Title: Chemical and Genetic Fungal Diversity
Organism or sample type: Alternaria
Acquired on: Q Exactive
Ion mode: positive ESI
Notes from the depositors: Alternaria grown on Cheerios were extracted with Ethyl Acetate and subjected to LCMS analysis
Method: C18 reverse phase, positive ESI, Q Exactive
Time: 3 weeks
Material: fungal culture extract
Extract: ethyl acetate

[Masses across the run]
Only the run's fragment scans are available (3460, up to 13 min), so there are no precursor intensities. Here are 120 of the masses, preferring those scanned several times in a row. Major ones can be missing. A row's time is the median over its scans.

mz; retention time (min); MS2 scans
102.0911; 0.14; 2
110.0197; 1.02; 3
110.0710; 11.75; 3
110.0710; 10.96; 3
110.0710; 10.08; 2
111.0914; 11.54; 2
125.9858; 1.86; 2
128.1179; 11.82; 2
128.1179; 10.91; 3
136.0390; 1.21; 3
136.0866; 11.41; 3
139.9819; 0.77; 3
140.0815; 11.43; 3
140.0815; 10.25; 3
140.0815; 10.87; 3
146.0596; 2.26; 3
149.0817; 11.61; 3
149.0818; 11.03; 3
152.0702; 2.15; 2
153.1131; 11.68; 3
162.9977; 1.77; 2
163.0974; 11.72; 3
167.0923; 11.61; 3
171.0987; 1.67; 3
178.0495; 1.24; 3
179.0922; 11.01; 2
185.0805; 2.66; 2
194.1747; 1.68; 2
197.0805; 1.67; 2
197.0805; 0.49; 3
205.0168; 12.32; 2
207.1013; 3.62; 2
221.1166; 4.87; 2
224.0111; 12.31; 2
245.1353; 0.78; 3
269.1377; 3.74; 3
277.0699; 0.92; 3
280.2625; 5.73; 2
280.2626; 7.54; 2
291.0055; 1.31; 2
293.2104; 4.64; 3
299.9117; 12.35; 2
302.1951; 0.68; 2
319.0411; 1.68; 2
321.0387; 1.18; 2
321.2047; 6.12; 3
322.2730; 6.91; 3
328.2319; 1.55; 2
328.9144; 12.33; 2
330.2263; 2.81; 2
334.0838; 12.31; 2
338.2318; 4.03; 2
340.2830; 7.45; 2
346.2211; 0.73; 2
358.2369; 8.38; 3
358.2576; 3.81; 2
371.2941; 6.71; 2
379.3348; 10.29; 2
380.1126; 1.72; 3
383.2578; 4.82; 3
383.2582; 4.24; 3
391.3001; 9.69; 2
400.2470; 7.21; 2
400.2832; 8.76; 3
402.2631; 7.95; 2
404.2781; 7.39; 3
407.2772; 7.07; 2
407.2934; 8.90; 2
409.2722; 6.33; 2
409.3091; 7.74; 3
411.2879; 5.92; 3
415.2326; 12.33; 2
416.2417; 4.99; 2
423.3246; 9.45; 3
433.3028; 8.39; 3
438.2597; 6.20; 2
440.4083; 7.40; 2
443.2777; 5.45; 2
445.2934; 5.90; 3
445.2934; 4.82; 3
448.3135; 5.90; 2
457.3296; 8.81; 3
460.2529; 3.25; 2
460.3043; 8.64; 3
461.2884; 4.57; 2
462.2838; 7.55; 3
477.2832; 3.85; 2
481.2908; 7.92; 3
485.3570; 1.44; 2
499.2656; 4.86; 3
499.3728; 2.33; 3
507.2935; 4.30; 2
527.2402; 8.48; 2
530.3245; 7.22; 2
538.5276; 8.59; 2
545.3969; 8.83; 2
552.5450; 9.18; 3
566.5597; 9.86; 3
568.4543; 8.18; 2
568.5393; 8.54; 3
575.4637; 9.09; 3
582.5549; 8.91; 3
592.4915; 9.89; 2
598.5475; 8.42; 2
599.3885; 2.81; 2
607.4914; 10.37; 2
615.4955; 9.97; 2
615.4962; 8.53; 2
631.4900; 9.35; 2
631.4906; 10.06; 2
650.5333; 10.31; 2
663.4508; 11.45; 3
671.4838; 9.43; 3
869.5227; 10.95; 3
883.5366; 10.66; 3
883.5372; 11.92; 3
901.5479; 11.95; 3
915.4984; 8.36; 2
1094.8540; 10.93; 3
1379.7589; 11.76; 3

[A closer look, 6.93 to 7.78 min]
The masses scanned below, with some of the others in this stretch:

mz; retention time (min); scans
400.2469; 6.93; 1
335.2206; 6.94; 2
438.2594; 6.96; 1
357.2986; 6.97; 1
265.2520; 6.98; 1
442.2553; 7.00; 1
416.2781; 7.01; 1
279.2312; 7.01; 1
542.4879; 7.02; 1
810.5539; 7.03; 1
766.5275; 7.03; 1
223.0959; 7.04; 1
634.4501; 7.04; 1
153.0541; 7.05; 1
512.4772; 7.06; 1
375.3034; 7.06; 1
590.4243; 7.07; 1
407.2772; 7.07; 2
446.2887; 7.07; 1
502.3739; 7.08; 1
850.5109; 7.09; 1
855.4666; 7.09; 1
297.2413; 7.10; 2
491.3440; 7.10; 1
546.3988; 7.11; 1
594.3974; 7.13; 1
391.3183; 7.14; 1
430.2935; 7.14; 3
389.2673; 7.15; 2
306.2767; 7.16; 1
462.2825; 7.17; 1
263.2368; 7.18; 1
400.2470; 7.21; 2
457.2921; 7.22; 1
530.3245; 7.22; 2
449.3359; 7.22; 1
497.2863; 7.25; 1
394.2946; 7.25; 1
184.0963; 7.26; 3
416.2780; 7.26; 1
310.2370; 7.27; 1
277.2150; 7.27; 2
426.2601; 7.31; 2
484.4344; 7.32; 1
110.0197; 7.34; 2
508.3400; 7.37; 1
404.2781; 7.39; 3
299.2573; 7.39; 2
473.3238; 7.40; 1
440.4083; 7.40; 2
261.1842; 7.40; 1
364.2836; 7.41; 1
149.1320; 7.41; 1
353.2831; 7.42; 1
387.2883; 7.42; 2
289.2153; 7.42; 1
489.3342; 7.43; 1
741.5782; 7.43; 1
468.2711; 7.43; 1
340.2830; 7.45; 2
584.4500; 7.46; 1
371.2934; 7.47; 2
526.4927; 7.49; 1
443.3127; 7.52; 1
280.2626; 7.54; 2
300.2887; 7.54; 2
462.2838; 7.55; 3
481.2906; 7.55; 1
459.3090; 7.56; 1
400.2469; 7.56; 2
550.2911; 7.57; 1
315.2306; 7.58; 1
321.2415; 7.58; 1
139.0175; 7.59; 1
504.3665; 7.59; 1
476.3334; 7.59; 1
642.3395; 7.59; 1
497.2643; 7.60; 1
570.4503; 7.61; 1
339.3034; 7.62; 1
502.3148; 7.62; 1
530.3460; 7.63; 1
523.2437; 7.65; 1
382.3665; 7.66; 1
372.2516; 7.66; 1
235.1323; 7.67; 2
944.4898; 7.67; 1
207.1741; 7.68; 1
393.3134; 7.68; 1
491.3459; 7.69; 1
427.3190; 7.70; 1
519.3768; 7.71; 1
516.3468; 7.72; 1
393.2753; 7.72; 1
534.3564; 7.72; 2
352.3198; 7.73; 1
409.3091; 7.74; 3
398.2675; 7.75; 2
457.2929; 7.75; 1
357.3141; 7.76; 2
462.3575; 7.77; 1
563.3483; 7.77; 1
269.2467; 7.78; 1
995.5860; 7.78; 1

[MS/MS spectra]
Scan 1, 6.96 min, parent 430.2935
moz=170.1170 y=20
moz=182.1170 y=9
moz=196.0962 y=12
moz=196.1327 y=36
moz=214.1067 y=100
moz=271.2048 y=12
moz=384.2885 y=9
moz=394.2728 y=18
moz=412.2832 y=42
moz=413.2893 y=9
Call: Ion formula C26H40NO4+; adduct and structure open. Estimated probability 1.00.

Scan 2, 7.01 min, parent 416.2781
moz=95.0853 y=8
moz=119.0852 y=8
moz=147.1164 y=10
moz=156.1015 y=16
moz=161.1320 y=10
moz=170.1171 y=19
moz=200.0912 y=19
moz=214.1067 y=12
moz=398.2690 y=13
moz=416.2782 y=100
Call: Ion formula C25H38NO4+; adduct and structure open. Estimated probability 1.00.

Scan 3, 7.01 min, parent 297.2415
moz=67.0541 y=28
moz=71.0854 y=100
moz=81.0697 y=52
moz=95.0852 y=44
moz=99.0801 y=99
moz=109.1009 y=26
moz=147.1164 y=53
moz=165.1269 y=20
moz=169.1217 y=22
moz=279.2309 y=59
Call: Ion formula C18H33O3+; adduct and structure open. Estimated probability 1.00.

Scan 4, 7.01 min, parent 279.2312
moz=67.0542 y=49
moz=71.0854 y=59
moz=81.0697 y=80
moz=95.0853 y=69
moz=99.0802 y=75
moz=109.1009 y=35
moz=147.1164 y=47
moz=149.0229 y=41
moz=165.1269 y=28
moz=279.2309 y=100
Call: Ion formula C18H31O2+; adduct and structure open. Estimated probability 1.00. Class: Fatty Acyls.

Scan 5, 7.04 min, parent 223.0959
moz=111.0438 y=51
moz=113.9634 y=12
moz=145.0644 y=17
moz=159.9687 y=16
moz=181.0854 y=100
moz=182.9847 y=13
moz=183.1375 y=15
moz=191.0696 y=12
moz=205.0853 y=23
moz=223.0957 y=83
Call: Likely formula C12H14O4 ([M+H]+, ion C12H15O4+). Estimated probability 0.89.

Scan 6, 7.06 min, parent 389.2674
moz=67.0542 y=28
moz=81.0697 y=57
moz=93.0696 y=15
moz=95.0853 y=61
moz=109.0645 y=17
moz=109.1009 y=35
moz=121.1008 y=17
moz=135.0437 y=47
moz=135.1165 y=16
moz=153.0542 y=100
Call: Ion formula C24H37O4+; adduct and structure open. Estimated probability 0.98.

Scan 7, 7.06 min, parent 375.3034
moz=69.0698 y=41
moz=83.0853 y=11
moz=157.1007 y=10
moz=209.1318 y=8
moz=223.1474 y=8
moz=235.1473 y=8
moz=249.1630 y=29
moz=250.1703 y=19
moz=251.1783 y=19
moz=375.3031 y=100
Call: Ion formula C28H39+; adduct and structure open. Estimated probability 1.00.

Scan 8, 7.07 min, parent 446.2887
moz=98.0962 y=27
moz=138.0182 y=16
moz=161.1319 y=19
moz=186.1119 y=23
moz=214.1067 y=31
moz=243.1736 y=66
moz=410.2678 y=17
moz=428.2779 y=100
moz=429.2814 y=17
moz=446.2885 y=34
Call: Ion formula C26H40NO5+; adduct and structure open. Estimated probability 1.00.

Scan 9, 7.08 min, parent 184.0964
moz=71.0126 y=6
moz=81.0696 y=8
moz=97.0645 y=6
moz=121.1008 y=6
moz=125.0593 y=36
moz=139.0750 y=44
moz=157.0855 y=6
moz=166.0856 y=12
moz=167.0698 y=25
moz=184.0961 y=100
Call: Likely formula C9H13NO3 ([M+H]+, ion C9H14NO3+). Estimated probability 0.90.
Candidates for C9H13NO3 [M+H]+, with the chance of each: 3-Aipta, CC(=O)C1=C(O)C(C(C)C)NC1=O (0.15); something else (0.85)

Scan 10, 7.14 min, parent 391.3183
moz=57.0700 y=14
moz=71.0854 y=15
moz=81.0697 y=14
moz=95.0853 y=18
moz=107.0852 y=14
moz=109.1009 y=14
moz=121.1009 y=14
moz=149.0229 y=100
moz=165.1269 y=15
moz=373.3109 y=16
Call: Ion formula C25H43O3+; adduct and structure open. Estimated probability 0.99.

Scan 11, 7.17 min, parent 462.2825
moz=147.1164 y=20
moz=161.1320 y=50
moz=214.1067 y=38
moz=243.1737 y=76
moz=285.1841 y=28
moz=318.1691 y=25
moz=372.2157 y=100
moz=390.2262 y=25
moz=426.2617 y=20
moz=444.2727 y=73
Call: Ion formula C26H40NO6+; adduct and structure open. Estimated probability 1.00.

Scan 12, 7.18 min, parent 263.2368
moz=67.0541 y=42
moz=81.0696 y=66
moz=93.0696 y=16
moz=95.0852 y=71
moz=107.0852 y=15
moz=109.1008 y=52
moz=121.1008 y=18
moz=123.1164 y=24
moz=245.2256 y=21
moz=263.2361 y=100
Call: Ion formula C18H31O+; adduct and structure open. Estimated probability 1.00. Class: Fatty Acyls.

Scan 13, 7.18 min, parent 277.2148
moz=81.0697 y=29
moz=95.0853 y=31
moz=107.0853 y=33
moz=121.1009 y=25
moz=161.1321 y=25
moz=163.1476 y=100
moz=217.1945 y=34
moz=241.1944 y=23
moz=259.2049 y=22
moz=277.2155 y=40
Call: Ion formula C18H29O2+; adduct and structure open. Estimated probability 1.00.

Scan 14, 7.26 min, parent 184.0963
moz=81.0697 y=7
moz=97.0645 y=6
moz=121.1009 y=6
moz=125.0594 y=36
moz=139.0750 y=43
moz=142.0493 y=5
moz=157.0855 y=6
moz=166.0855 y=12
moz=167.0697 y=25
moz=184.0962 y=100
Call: Likely formula C9H13NO3 ([M+H]+, ion C9H14NO3+). Estimated probability 0.91.
Candidates for C9H13NO3 [M+H]+, with the chance of each: 3-Aipta, CC(=O)C1=C(O)C(C(C)C)NC1=O (0.15); something else (0.85)

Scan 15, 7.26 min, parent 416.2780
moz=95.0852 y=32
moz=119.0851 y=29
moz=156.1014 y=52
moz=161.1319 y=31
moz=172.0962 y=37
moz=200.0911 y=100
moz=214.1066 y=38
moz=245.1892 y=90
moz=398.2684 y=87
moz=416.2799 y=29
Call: Likely formula C25H37NO4 ([M+H]+, ion C25H38NO4+). Estimated probability 0.94.
Candidates for C25H37NO4 [M+H]+, with the chance of each: CC1CC(C)C2C(C=CC(C3(C)OC3C)C2C(=O)C2=C(O)C(C(C)C)N(C)C2=O)C1 (0.16); something else (0.84)

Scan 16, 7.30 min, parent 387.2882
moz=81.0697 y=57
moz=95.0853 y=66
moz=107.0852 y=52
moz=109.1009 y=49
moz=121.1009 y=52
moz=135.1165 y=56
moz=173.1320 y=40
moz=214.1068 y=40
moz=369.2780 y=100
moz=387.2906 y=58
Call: Ion formula C25H39O3+; adduct and structure open. Estimated probability 1.00.

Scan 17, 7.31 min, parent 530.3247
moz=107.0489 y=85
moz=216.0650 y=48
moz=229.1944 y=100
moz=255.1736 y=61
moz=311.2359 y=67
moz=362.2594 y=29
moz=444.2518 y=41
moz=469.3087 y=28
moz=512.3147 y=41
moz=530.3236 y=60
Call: Ion formula C34H44NO4+; adduct and structure open. Estimated probability 0.99.

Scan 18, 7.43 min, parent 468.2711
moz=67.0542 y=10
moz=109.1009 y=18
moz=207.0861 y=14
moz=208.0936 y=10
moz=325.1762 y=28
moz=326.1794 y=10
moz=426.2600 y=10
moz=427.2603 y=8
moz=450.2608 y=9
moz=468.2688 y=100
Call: Formula only (level 4): ion C21H43NO8P+; adduct uncertain.

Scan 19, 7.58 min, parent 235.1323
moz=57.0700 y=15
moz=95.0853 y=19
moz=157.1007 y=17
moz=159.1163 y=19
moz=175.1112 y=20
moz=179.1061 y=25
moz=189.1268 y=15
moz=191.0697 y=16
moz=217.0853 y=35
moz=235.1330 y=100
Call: Mass differences fit CH2O2 to 189.1268, C2H4O2 to 175.1112. Likely formula C14H18O3 ([M+H]+, ion C14H19O3+). Estimated probability 0.86.
Candidates for C14H18O3 [M+H]+, with the chance of each: Phomenin B, CC=C(C)C=C(C)c1cc(OC)c(C)c(=O)o1 (0.28); CC=C(C)C=C(C)c1oc(=O)cc(OC)c1C (0.14); CCC=C(C)C=Cc1cc(OC)c(C)c(=O)o1 (0.04); something else (0.54)

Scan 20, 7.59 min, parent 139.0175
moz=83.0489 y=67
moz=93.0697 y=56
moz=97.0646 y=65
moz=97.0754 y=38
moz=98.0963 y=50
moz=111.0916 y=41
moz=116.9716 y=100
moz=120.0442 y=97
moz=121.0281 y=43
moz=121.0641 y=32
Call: No formula scored well. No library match.

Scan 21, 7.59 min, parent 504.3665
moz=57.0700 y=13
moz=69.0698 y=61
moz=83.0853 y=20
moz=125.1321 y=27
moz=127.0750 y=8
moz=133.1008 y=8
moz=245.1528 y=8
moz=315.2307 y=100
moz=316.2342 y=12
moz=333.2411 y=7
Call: Likely formula C30H46O5 ([M+NH4]+, ion C30H50NO5+). Estimated probability 0.84.

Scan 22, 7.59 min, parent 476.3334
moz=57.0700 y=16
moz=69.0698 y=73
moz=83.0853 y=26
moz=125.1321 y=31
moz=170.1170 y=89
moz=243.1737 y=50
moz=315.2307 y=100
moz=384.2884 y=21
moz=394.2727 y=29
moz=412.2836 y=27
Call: Ion formula probably C28H46NO5+. Estimated probability 0.54.

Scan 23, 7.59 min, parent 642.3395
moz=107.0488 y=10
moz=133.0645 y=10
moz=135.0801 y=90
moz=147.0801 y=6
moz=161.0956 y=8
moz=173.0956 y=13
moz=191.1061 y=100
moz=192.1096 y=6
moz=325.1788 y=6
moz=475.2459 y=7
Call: [M+NH4]+ of C39H44O7, probably CC(C)(c1ccc(OCC(O)COc2ccc(C(C)(C)c3ccc(OCC4CO4)cc3)cc2)cc1)c1ccc(OCC2CO2)cc1. Estimated probability 0.70. Class: Benzene and substituted derivatives.
Candidates for C39H44O7 [M+NH4]+, with the chance of each: CC(C)(c1ccc(OCC(O)COc2ccc(C(C)(C)c3ccc(OCC4CO4)cc3)cc2)cc1)c1ccc(OCC2CO2)cc1 (0.70); something else (0.30)

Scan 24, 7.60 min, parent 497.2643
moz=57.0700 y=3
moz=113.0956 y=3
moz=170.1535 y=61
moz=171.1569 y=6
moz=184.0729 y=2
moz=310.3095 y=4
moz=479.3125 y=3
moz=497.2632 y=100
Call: Ion formula probably C28H42KO5+. Another ion of the same compound would help confirm this.

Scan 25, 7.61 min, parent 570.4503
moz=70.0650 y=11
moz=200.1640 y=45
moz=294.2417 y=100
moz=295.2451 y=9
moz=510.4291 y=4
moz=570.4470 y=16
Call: Small ions: 70.0650 C4H8N+. Formula candidates: C36H60NO4+, score 0.90. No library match.

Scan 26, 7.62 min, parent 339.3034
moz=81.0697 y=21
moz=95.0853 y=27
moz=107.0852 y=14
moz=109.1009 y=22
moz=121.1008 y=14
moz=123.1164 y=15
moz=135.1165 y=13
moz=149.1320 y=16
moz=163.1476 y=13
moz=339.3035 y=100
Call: Ion formula probably C25H39+. Estimated probability 0.58.
Candidates for C25H42O2 [M+H-2H2O]+, with the chance of each: CC(=CCCC(C)C1CCC2(C)CC3(O)C(C)CCC3C(C)=CCC12)CO (0.11); CC(=CCCC(C)C1(O)CCC(C)=CCC=C(C)CCC=C(C)CC1)CO (0.04); something else (0.85)

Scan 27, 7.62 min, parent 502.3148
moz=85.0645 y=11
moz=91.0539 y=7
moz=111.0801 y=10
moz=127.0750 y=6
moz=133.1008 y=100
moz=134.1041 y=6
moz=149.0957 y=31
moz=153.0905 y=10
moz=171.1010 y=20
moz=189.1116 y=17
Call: C29H40O6, [M+NH4]+: OC(CO)C1OC(c2ccc(CCC)cc2)OC2C(CCC)OC(c3ccc(CCC)cc3)OC12 or an isomer (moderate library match).

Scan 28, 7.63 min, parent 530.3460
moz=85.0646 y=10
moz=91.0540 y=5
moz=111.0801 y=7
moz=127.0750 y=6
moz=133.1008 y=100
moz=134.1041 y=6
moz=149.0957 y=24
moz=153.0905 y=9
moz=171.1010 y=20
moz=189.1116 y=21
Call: Likely formula C31H44O6 ([M+NH4]+, ion C31H48NO6+). Estimated probability 0.90. Class: Benzene and substituted derivatives.

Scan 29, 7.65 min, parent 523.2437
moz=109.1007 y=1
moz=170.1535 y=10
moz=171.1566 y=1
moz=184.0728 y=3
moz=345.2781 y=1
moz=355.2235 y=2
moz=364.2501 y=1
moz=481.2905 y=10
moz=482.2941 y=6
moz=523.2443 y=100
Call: Comes out with scan 27, and the two masses fit one molecule, C29H40O6, as [M+NH4]+ there and [M+K]+ here. From this scan alone: Small ions: 170.1535 C10H20NO+, 109.1007 C8H13+. No formula scored well. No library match.

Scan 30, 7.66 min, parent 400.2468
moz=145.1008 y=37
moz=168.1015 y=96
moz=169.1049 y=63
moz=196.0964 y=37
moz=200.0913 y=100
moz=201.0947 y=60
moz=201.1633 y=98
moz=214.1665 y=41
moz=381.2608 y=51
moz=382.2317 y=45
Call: Likely formula C24H33NO4 ([M+H]+, ion C24H34NO4+). A better scan would help confirm this. Estimated probability 0.83.
Candidates for C24H33NO4 [M+H]+, with the chance of each: CC=CC=CC1C=CC2CC(C)CCC2C1(C)C(=O)C1C(=O)NC(C(C)O)C1=O (0.26); CC=CC=CC1C=CC2CC(C)CCC2C1(C)C(O)=C1C(=O)C(CO)N(C)C1=O (0.18); something else (0.56)

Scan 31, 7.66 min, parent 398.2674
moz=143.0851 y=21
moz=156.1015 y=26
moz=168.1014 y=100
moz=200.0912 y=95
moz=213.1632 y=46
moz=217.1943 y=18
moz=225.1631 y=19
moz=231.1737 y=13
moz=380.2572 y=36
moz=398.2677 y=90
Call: Mass differences fit H2O to 380.2572. Ion formula probably C25H36NO3+. Estimated probability 0.59.

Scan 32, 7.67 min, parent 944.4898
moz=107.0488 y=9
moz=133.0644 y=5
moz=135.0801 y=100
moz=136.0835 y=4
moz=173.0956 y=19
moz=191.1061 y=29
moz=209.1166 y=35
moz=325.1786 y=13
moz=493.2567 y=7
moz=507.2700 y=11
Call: Likely formula C57H66O11 ([M+NH4]+, ion C57H70NO11+). Estimated probability 0.85.
Candidates for C57H66O11 [M+NH4]+, with the chance of each: CC(C)(c1ccc(OCC(O)CO)cc1)c1ccc(OCC(O)COc2ccc(C(C)(C)c3ccc(OCC(O)COc4ccc(C(C)(C)c5ccc(OCC6CO6)cc5)cc4)cc3)cc2)cc1 (in silico) (0.16); something else (0.84)

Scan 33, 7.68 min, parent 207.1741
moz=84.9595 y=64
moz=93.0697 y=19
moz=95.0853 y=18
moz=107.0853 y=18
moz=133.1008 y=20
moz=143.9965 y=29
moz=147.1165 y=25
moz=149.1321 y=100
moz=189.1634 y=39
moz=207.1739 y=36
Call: Mass differences fit H2O to 189.1634. Small ions: 149.1321 C11H17+, 147.1165 C11H15+, 133.1008 C10H13+, 95.0853 C7H11+, 93.0697 C7H9+. No formula scored well. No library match.

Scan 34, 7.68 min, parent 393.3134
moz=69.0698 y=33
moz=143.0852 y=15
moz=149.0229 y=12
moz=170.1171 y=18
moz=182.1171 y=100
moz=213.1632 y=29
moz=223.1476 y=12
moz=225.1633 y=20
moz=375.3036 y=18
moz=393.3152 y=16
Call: Mass differences fit H2O to 375.3036. Ion formula probably C28H41O+. A better scan would help confirm this. Estimated probability 0.81.
Candidates, with the chance of each: Ergosta-4,6,8(14),22-tetraen-3-one, CC(C)C(C)C=CC(C)C1CCC2=C3C=CC4=CC(=O)CCC4(C)C3CCC21C as [M+H]+ (0.18); Ergosterol peroxide, CC(C)C(C)C=CC(C)C1CCC2C1(C)CCC1C23C=CC2(CC(O)CCC12C)OO3 as [M+H-2H2O]+ (0.11); 24-methylenecholesta-4,6,8(14)-trien-3-one, C=C(CCC(C)C1CCC2=C3C=CC4=CC(=O)CCC4(C)C3CCC21C)C(C)C as [M+H]+ (0.03); something else (0.68)

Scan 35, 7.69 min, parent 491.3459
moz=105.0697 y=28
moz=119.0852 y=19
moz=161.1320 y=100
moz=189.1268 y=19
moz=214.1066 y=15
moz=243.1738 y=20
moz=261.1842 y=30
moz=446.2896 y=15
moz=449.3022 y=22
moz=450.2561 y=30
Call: Mass differences fit C2H7N to 446.2896. Small ions: 161.1320 C12H17+, 119.0852 C9H11+, 105.0697 C8H9+. No formula scored well. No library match.

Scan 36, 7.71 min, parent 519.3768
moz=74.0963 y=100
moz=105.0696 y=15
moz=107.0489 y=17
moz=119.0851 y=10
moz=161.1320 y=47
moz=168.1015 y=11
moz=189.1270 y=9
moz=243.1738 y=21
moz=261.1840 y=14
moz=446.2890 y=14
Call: Small ions: 161.1320 C12H17+, 119.0851 C9H11+, 107.0489 C7H7O+, 105.0696 C8H9+, 74.0963 C4H12N+. Formula candidates: C30H51N2O5+, score 0.50. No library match.

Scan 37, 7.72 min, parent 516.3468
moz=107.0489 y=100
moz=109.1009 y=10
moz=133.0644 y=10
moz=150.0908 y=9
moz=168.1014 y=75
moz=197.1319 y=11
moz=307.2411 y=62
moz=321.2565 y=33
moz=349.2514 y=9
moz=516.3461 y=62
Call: Small ions: 150.0908 C9H12NO+, 109.1009 C8H13+, 107.0489 C7H7O+. Formula candidates: C34H46NO3+, score 0.32. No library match.

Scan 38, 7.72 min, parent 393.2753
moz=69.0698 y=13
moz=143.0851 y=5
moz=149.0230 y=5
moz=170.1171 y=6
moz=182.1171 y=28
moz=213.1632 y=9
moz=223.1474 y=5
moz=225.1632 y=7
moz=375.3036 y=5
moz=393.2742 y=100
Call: Ion formula C25H38NaO2+; adduct and structure open. Another ion of the same compound would help confirm this. Estimated probability 0.92.

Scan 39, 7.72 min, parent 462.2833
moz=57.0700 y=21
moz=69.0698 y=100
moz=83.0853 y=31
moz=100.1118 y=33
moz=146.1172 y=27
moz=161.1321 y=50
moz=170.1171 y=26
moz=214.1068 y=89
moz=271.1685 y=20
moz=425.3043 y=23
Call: Likely formula C26H39NO6 ([M+H]+, ion C26H40NO6+). Estimated probability 0.89.

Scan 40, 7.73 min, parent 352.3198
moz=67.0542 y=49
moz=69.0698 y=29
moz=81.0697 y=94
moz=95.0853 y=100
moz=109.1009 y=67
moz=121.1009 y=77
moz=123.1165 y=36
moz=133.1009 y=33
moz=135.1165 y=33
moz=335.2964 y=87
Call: Ion formula probably C22H42NO2+. Estimated probability 0.88.

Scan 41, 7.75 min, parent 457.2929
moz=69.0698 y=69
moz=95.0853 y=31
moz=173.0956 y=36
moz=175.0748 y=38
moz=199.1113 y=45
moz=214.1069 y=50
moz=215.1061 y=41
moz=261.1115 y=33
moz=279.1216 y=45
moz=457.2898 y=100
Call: Small ions: 95.0853 C7H11+, 69.0698 C5H9+. No formula scored well. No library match.

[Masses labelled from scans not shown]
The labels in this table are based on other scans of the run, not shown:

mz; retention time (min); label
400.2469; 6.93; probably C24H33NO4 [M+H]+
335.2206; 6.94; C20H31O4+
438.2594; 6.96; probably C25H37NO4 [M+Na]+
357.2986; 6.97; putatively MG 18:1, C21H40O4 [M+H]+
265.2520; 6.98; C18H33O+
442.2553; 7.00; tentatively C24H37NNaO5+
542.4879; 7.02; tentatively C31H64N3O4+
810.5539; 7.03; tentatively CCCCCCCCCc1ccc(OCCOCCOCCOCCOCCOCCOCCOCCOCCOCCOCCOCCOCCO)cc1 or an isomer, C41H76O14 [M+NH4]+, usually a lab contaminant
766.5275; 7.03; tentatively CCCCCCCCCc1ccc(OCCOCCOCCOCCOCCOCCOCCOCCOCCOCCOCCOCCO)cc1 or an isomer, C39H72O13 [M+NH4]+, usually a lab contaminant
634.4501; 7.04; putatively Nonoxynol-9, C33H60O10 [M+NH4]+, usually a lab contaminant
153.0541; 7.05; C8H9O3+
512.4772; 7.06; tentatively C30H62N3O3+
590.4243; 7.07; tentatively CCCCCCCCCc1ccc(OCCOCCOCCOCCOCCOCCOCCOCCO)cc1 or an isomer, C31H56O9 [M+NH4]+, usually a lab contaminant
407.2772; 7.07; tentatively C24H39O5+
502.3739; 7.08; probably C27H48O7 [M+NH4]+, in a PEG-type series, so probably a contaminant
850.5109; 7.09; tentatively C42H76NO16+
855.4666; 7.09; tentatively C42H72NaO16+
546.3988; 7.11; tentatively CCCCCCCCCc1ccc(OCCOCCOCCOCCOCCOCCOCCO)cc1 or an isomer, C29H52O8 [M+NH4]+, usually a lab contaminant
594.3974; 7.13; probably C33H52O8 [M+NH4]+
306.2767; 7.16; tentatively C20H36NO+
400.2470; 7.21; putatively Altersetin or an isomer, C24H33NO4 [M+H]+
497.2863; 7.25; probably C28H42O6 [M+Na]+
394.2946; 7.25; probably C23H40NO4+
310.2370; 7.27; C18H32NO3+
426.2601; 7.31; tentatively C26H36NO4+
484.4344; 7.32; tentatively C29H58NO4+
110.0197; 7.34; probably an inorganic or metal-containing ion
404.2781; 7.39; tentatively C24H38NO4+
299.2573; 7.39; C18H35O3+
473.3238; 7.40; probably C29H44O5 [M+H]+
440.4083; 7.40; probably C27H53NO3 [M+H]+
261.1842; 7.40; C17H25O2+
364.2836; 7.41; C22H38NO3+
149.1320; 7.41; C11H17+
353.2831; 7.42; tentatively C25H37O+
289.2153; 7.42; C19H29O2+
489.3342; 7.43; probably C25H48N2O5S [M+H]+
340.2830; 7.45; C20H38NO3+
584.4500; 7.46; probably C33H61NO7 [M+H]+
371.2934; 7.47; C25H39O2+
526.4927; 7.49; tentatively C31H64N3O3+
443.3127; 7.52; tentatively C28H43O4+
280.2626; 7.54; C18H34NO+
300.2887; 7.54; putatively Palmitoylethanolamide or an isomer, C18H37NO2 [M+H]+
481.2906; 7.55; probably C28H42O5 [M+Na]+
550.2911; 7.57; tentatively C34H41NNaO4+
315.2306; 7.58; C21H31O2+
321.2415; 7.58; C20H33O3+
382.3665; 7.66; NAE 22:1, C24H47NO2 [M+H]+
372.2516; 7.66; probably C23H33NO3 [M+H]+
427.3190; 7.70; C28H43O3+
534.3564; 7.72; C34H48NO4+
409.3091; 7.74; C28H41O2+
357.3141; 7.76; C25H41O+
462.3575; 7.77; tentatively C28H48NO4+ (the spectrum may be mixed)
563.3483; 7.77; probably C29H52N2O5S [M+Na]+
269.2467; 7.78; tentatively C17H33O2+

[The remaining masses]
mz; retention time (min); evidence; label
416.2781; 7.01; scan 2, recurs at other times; C25H38NO4+ (perhaps background, or a peak's tail)
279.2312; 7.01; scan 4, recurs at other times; C18H31O2+ (perhaps background, or a peak's tail)
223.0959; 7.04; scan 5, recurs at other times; probably C12H14O4 [M+H]+ (perhaps background, or a peak's tail)
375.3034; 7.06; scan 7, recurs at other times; C28H39+ (perhaps background, or a peak's tail)
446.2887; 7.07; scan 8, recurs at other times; C26H40NO5+ (perhaps background, or a peak's tail)
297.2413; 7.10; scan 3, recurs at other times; C18H33O3+ (perhaps background, or a peak's tail)
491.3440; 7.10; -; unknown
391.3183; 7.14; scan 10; C25H43O3+
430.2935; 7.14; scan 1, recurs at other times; C26H40NO4+ (perhaps background, or a peak's tail)
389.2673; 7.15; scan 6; C24H37O4+
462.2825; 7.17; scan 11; C26H40NO6+
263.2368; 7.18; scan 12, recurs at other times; C18H31O+ (perhaps background, or a peak's tail)
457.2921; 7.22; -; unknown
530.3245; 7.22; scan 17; C34H44NO4+
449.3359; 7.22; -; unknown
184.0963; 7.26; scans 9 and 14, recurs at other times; probably C9H13NO3 [M+H]+ (perhaps background, or a peak's tail)
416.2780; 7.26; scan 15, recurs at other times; probably C25H37NO4 [M+H]+ (perhaps background, or a peak's tail)
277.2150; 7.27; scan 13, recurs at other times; C18H29O2+ (perhaps background, or a peak's tail)
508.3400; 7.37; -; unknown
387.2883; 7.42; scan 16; C25H39O3+
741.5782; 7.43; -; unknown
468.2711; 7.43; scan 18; C21H43NO8P+
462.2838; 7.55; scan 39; probably C26H39NO6 [M+H]+
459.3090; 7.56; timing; probably [M+H]+ of the molecule that gives 481.2906 (C28H42O5)
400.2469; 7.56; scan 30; probably C24H33NO4 [M+H]+
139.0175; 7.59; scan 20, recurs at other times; unknown (perhaps background, or a peak's tail)
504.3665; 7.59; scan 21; probably C30H46O5 [M+NH4]+
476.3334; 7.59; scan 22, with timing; probably [M+NH4]+ of the molecule that gives 481.2906 (C28H42O5)
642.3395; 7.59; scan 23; likely CC(C)(c1ccc(OCC(O)COc2ccc(C(C)(C)c3ccc(OCC4CO4)cc3)cc2)cc1)c1ccc(OCC2CO2)cc1, C39H44O7 [M+NH4]+, usually a lab contaminant
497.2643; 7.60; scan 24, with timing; probably [M+K]+ of the molecule that gives 481.2906 (C28H42O5)
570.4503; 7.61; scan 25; unknown
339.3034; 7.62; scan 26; tentatively C25H39+
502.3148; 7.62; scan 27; tentatively CCCc1ccc(C2OC(C(O)CO)C3OC(c4ccc(CCC)cc4)OC(CCC)C3O2)cc1 or an isomer, C29H40O6 [M+NH4]+
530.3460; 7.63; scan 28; probably C31H44O6 [M+NH4]+
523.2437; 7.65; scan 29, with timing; probably [M+K]+ of the molecule that gives 502.3148 (C29H40O6)
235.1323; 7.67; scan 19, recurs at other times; probably C14H18O3 [M+H]+ (perhaps background, or a peak's tail)
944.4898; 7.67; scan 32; probably C57H66O11 [M+NH4]+
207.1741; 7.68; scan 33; unknown
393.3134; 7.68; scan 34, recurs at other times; tentatively C28H41O+ (perhaps background, or a peak's tail)
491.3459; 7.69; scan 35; unknown
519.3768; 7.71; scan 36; unknown
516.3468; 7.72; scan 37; unknown
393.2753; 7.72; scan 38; probably C25H38NaO2+
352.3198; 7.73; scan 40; tentatively C22H42NO2+
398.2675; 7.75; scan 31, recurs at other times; tentatively C25H36NO3+ (perhaps background, or a peak's tail)
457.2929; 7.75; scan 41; unknown
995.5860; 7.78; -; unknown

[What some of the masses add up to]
- At 7.55 min, 4 masses probably come from one molecule, C28H42O5: 481.2906 [M+Na]+, 459.3090 [M+H]+, 476.3334 [M+NH4]+ and 497.2643 [M+K]+.
- At 7.62 min, 2 masses probably come from one molecule, tentatively CCCc1ccc(C2OC(C(O)CO)C3OC(c4ccc(CCC)cc4)OC(CCC)C3O2)cc1 or an isomer (C29H40O6): 502.3148 [M+NH4]+ and 523.2437 [M+K]+.